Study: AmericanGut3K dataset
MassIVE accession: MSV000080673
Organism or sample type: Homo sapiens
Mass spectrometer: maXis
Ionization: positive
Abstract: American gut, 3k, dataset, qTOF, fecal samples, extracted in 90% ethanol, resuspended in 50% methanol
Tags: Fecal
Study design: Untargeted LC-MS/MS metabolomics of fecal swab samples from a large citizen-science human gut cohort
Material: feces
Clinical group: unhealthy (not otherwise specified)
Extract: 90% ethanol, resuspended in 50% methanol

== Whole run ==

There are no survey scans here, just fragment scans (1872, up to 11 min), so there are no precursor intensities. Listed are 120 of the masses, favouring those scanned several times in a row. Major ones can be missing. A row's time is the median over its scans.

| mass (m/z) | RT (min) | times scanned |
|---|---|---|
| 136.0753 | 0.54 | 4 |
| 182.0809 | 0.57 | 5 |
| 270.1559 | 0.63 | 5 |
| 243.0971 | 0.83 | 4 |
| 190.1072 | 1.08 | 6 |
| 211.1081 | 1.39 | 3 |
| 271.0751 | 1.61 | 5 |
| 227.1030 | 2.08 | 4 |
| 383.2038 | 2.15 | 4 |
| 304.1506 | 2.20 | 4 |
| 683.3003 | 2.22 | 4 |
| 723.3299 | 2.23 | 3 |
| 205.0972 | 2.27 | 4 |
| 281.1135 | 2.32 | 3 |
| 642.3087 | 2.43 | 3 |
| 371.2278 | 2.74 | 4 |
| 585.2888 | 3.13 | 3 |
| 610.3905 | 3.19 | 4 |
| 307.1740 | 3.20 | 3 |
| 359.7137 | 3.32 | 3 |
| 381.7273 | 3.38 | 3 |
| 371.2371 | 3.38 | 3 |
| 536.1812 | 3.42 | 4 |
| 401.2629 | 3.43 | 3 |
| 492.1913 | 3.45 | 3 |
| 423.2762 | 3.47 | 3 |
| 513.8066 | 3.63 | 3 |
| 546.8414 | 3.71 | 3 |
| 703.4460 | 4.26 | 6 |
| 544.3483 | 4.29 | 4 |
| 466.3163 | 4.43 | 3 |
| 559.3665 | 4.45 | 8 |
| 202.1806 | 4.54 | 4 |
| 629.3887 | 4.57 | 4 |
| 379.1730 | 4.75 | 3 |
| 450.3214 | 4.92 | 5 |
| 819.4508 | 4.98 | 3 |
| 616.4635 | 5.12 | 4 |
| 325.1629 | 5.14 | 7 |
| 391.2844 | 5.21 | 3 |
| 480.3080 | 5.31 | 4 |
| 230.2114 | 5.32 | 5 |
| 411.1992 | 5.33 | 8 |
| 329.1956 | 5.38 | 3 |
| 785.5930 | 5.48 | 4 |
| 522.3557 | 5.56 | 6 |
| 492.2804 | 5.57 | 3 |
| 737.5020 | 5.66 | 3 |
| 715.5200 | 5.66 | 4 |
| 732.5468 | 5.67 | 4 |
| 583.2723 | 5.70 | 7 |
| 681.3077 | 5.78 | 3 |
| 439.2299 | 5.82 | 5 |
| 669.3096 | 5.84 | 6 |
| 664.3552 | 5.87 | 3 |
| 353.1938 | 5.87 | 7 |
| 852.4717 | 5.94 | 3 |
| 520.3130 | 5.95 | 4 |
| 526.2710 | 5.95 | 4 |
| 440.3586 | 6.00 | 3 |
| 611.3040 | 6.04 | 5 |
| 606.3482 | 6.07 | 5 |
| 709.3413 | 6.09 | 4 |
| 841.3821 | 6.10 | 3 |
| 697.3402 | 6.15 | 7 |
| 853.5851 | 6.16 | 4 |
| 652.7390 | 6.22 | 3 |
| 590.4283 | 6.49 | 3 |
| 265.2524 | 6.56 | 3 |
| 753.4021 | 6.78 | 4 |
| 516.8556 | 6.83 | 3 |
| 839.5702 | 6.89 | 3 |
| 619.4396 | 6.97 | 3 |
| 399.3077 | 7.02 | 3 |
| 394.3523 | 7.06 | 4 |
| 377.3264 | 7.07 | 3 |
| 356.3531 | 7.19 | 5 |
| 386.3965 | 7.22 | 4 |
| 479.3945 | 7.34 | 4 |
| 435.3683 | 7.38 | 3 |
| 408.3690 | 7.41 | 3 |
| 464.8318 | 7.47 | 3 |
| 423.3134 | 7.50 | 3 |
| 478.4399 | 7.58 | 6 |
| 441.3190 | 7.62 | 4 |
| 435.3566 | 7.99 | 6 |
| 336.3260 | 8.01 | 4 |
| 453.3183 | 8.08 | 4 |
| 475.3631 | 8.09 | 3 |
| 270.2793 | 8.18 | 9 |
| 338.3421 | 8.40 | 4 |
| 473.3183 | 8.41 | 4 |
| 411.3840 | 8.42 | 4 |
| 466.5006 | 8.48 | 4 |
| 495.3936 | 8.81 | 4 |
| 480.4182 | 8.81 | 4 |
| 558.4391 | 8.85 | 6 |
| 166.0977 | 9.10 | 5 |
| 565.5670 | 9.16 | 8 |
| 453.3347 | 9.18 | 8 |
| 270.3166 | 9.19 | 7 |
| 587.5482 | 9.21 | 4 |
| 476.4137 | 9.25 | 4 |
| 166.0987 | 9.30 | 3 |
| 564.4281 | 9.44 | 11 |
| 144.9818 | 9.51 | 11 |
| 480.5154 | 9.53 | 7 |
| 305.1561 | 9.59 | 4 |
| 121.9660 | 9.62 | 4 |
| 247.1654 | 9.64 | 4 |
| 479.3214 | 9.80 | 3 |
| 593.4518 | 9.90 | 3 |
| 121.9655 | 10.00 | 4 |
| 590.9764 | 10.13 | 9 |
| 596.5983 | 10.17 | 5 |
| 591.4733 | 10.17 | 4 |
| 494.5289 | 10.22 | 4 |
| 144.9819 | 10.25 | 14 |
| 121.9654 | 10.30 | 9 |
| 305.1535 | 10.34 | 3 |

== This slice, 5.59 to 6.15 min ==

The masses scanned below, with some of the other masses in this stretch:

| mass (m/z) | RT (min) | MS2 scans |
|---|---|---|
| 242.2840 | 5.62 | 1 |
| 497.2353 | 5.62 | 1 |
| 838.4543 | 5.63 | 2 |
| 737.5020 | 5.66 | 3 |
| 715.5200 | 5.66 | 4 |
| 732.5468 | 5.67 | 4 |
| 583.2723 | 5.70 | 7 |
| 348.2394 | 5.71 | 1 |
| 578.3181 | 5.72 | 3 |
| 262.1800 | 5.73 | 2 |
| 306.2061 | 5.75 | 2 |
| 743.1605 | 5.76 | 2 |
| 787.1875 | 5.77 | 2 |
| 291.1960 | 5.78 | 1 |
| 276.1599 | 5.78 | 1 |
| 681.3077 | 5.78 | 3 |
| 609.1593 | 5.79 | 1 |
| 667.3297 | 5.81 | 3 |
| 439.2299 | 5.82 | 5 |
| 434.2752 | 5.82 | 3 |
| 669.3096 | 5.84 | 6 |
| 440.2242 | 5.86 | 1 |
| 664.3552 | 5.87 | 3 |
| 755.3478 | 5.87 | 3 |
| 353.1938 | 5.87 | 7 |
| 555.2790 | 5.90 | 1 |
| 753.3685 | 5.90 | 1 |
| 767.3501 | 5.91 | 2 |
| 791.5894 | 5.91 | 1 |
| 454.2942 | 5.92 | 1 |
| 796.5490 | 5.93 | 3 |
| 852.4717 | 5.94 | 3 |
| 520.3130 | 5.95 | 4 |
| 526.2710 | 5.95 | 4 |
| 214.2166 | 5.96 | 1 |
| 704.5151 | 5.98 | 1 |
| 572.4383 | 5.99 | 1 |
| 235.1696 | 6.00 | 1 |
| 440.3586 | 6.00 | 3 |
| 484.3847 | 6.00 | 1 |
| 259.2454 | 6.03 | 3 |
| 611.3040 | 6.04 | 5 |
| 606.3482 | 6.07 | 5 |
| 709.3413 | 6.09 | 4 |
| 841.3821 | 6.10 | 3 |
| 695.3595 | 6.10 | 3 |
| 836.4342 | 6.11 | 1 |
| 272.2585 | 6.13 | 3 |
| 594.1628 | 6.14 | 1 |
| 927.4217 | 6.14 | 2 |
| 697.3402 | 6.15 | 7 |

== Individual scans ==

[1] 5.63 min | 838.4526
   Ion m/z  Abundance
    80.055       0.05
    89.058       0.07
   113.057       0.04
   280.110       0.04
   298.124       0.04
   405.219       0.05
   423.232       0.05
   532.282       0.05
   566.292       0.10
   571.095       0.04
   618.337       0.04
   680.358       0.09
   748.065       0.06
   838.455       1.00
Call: Best ion formula, uncertain: C41H69NNaO15+. Another ion of the same compound would help confirm this. (p = 0.58).
Assigned peaks: 113.057 = C4H10NaO2+ | 298.124 = C12H21NNaO6+ | 423.232 = C30H31O2+ | 618.337 = C32H51NaO10+• | 838.455 = C41H69NNaO15+ precursor

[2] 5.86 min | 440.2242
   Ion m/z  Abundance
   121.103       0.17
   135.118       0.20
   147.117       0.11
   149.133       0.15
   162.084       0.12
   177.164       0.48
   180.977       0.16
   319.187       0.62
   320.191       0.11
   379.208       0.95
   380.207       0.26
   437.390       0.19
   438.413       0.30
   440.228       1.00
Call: Fragments with one fitting formula: 149.133 C11H17+, 147.117 C11H15+.

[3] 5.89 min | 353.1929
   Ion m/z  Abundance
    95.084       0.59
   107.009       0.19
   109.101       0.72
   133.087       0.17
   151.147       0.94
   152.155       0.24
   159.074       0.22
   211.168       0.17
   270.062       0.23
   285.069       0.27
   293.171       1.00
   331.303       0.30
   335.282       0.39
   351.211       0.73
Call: Neutral losses: C2H4O2 to 293.171. Fragments with one fitting formula: 151.147 C11H19+, 109.101 C8H13+.

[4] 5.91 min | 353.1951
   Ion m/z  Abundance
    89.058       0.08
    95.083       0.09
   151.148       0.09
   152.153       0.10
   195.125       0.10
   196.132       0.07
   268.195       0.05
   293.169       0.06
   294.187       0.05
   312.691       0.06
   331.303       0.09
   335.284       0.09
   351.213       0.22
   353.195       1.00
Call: Fragments with one fitting formula: 151.148 C11H19+.

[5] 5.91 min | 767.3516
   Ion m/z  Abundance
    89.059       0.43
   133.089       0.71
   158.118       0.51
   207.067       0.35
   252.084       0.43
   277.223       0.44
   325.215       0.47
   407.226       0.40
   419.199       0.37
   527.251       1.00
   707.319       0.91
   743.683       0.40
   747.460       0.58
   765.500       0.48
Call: Best ion formula, uncertain: C36H56NaO16+. This scan alone may not settle the call.

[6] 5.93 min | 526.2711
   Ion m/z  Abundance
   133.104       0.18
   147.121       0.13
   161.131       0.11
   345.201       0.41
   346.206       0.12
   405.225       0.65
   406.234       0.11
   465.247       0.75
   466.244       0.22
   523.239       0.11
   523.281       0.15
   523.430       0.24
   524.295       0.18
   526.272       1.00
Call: No confident match or formula.

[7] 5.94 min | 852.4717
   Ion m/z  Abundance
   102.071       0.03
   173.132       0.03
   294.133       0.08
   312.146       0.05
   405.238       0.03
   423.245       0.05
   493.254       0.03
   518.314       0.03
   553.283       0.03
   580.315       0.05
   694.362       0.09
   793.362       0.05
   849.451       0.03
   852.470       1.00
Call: Fragments with one fitting formula: 173.132 C13H17+.

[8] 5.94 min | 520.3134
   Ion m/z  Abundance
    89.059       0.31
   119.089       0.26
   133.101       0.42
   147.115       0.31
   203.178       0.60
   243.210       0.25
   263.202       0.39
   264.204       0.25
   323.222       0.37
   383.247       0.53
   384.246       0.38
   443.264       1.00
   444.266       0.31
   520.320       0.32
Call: Best ion formula, uncertain: C25H46NO10+. This scan alone may not settle the call.

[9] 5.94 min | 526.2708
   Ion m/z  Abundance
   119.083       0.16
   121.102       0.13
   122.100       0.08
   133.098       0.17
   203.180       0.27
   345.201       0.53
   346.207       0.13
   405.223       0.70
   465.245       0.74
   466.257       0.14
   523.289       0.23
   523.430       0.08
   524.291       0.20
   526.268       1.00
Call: Fragments with one fitting formula: 121.102 C9H13+.

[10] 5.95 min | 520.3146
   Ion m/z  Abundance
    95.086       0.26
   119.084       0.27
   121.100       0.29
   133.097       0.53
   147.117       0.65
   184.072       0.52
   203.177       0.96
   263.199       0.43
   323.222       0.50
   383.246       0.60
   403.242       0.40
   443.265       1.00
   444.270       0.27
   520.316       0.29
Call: Fragments with one fitting formula: 147.117 C11H15+, 95.086 C7H11+.

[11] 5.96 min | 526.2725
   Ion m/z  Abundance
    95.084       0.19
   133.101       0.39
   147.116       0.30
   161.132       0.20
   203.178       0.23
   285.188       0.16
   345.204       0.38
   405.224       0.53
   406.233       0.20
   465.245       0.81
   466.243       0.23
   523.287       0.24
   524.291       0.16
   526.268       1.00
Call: Fragments with one fitting formula: 161.132 C12H17+, 147.116 C11H15+, 133.101 C10H13+.

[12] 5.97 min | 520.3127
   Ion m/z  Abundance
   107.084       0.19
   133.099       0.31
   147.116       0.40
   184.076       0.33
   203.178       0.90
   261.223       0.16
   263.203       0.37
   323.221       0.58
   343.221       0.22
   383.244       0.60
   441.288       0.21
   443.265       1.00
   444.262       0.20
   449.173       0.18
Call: Fragments with one fitting formula: 147.116 C11H15+.

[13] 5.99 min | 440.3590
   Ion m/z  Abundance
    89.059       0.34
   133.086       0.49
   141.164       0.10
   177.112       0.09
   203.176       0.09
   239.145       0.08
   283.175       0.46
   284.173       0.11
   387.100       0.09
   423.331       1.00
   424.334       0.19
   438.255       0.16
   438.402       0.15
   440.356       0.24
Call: C22H50NO7+; most likely C22H46O7 as [M+NH4]+. No structure assigned. (p = 0.85). Likely class: Organooxygen compounds. This scan alone may not settle the call.
Assigned peaks: 89.059 = C4H9O2+ | 133.086 = C6H13O3+ | 141.164 = C10H21+ | 177.112 = C8H17O4+ | 283.175 = C12H27O7+ | 423.331 = C22H47O7+ (loss of NH3) | 440.356 = C22H50NO7+ precursor
Chance of each structure for C22H46O7 [M+NH4]+: CCCCCCCCCCOCCOCCOCCOCCOCCOCCO, p=34% | CCCCCCCCC(C)OCCOCCOCCOCCOCCOCCO (in silico), p=4% | CCCCCC(CCC)COCCOCCOCCOCCOCCOCCO, p=4% | not listed, p=58%

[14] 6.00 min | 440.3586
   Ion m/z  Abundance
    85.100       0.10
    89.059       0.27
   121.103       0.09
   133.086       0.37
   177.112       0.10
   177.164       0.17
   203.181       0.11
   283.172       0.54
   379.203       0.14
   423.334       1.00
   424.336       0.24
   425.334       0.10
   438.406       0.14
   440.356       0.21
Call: Ion formula C22H50NO7+; adduct and structure open. This scan alone may not settle the call.

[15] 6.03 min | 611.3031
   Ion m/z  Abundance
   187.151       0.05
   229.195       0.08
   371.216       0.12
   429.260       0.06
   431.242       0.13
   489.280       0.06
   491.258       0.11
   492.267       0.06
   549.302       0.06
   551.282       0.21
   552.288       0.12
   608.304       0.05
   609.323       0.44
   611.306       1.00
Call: Best ion formula, uncertain: C29H48NaO12+. This scan alone may not settle the call. (p = 0.87).
Assigned peaks: 229.195 = C17H25+ | 371.216 = C21H32NaO4+ | 489.280 = C26H42NaO7+ | 491.258 = C25H40NaO8+ | 492.267 = C25H41NaO8+• | 549.302 = C28H46NaO9+ (loss of CH2O3) | 551.282 = C27H44NaO10+ (loss of C2H4O2) | 552.288 = C27H45NaO10+• | 611.306 = C29H48NaO12+ precursor

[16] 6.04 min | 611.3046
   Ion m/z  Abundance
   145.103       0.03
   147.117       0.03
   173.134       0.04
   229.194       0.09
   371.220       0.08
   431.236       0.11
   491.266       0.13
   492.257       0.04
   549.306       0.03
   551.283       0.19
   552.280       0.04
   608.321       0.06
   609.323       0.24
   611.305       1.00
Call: Best ion formula, uncertain: C29H48NaO12+. This scan alone may not settle the call.

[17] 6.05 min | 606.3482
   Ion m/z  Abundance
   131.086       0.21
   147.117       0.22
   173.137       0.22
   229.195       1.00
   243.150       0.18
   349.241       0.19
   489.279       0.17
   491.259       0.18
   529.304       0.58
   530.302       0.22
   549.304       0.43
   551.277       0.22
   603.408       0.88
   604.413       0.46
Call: Best ion formula, uncertain: C29H52NO12+. This scan alone may not settle the call.

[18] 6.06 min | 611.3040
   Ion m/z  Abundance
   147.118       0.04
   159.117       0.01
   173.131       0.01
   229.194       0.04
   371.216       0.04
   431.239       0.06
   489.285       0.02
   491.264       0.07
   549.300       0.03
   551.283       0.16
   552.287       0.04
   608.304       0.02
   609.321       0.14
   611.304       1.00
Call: Best ion formula, uncertain: C29H48NaO12+. This scan alone may not settle the call. (p = 0.77).
Assigned peaks: 159.117 = C12H15+ | 173.131 = C13H17+ | 229.194 = C17H25+ | 431.239 = C23H36NaO6+ | 489.285 = C28H41O7+ | 491.264 = C27H39O8+ | 549.300 = C28H46NaO9+ (loss of CH2O3) | 611.304 = C29H48NaO12+ precursor

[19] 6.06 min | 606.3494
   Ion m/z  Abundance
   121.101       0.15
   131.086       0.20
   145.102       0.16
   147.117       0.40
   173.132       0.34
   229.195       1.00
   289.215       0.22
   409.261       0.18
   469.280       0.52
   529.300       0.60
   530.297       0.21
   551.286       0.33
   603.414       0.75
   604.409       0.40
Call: Best ion formula, uncertain: C29H52NO12+. This scan alone may not settle the call. (p = 0.70).
Assigned peaks: 121.101 = C9H13+ | 131.086 = C10H11+ | 145.102 = C11H13+ | 147.117 = C11H15+ | 173.132 = C13H17+ | 229.195 = C17H25+ | 289.215 = C19H29O2+ | 409.261 = C26H35NO3+• | 469.280 = C25H41O8+ | 529.300 = C27H45O10+ (loss of C2H7NO2) | 530.297 = C26H44NO10+ (loss of C3H8O2)

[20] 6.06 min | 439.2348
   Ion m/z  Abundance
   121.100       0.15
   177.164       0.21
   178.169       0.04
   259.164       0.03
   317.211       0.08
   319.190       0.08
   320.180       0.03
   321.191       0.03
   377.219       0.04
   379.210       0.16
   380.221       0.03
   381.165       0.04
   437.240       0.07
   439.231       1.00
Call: Fragments with one fitting formula: 121.100 C9H13+.

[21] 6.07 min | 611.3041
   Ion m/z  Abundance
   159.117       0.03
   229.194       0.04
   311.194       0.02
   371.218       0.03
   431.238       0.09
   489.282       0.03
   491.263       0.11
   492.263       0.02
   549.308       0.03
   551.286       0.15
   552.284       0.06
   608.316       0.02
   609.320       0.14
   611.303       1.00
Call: C29H48NaO12+; most likely C29H48O12 as [M+Na]+. No structure assigned. This scan alone may not settle the call. (p = 0.79).
Assigned peaks: 159.117 = C12H15+ | 229.194 = C17H25+ | 371.218 = C21H32NaO4+ | 431.238 = C23H36NaO6+ | 551.286 = C29H43O10+ | 611.303 = C29H48NaO12+ precursor

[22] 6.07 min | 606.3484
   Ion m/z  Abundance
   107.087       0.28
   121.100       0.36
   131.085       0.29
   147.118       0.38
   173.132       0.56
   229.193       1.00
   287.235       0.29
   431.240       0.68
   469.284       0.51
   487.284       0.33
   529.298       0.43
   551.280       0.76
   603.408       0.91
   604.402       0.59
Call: Appears at about the same time as scan 21, and together they fit one molecule, C29H48O12, as [M+Na]+ there and [M+NH4]+ here. That would make the ion C29H52NO12+.

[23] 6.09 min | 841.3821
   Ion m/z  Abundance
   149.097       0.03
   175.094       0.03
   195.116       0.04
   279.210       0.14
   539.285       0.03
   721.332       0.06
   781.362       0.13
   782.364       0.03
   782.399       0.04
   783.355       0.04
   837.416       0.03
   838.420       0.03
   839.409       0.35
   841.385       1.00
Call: Best ion formula, uncertain: C41H54N8NaO10+. This scan alone may not settle the call.

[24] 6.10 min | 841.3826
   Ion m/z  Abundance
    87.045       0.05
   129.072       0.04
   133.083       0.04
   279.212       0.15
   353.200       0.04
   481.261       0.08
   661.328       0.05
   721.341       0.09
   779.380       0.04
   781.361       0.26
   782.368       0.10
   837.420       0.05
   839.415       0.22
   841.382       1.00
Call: Best ion formula, uncertain: C41H54N8NaO10+. This scan alone may not settle the call. (p = 0.69).
Assigned peaks: 279.212 = C10H27N6O3+ | 781.361 = C39H50N8NaO8+ (loss of C2H4O2) | 841.382 = C41H54N8NaO10+ precursor

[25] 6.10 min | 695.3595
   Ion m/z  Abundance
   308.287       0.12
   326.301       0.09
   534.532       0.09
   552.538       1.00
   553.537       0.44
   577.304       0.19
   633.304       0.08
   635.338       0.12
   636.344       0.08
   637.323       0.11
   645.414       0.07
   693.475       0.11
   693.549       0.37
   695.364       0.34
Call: Best ion formula, uncertain: C36H55O13+. This scan alone may not settle the call. Much of the strong signal is not assigned to this ion.

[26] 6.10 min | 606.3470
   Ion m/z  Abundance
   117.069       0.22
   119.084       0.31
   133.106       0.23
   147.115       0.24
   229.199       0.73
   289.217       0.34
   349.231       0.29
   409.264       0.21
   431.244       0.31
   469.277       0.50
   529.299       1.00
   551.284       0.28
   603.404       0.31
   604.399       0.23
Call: Comes out with scan 21, and the two masses fit one molecule, C29H48O12, as [M+Na]+ there and [M+NH4]+ here. So this ion is probably C29H52NO12+.

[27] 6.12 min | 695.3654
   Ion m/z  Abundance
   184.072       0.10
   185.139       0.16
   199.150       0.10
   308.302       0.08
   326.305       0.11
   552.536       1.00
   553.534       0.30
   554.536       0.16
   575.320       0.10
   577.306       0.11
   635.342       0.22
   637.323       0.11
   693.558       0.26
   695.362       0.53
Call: Best ion formula, uncertain: C36H55O13+. This scan alone may not settle the call. Much of the strong signal is not assigned to this ion.

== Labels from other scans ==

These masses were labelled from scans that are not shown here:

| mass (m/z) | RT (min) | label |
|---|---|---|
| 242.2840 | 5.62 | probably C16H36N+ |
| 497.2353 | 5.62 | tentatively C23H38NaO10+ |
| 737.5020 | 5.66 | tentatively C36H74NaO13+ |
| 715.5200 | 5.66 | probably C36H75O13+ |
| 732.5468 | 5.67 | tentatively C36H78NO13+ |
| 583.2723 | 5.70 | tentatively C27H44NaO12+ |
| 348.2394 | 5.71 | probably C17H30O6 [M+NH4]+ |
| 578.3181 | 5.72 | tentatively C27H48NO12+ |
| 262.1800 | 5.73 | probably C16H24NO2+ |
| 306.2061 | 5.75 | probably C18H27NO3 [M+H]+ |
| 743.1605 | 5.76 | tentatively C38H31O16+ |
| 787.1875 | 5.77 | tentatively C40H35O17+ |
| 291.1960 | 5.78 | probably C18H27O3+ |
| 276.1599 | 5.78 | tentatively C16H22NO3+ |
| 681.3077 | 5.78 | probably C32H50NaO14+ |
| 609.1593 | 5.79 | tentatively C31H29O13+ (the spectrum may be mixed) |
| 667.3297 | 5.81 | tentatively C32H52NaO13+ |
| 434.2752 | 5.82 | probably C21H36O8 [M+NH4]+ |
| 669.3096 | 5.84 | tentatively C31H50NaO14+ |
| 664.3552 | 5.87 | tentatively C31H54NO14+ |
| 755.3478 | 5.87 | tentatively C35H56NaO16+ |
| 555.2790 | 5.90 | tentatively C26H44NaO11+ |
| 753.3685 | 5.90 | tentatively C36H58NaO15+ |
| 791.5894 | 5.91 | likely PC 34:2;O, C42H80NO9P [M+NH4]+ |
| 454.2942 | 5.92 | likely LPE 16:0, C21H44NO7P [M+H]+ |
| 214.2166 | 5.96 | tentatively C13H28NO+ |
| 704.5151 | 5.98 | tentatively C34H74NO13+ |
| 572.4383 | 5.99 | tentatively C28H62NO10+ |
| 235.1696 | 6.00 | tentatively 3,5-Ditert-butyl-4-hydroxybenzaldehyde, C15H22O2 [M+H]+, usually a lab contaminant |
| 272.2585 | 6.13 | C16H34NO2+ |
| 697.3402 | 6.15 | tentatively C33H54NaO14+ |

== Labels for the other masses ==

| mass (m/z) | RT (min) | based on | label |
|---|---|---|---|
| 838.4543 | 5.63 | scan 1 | tentatively C41H69NNaO15+ |
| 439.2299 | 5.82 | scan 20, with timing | probably [M+Na]+ of the molecule that gives 434.2752 (C21H36O8) |
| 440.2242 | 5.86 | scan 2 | no label |
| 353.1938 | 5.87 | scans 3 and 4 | no label |
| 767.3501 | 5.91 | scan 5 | tentatively C36H56NaO16+ |
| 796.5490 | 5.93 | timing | probably [M+Na]+ of the molecule that gives 791.5894 (likely PC 34:2;O) |
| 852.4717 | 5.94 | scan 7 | no label |
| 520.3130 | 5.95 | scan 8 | tentatively C25H46NO10+ |
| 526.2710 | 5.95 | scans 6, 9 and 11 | no label |
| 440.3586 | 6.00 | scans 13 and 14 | probably C22H46O7 [M+NH4]+ |
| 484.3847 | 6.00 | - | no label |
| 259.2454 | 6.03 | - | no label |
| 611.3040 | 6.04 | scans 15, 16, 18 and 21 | probably C29H48O12 [M+Na]+ |
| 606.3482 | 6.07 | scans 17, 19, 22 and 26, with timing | probably [M+NH4]+ of the molecule that gives 611.3040 (C29H48O12) |
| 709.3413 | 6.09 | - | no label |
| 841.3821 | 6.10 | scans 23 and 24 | tentatively C41H54N8NaO10+ |
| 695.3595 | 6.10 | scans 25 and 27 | tentatively C36H55O13+ (the spectrum may be mixed) |
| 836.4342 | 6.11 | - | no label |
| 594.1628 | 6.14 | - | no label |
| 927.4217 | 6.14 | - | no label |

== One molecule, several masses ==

- At 5.82 min, 2 masses probably come from one molecule, C21H36O8: 434.2752 [M+NH4]+ and 439.2299 [M+Na]+.
- At 5.91 min, 2 masses probably come from one molecule, likely PC 34:2;O (C42H80NO9P): 791.5894 [M+NH4]+ and 796.5490 [M+Na]+.
- At 6.04 min, 2 masses probably come from one molecule, C29H48O12: 611.3040 [M+Na]+ and 606.3482 [M+NH4]+.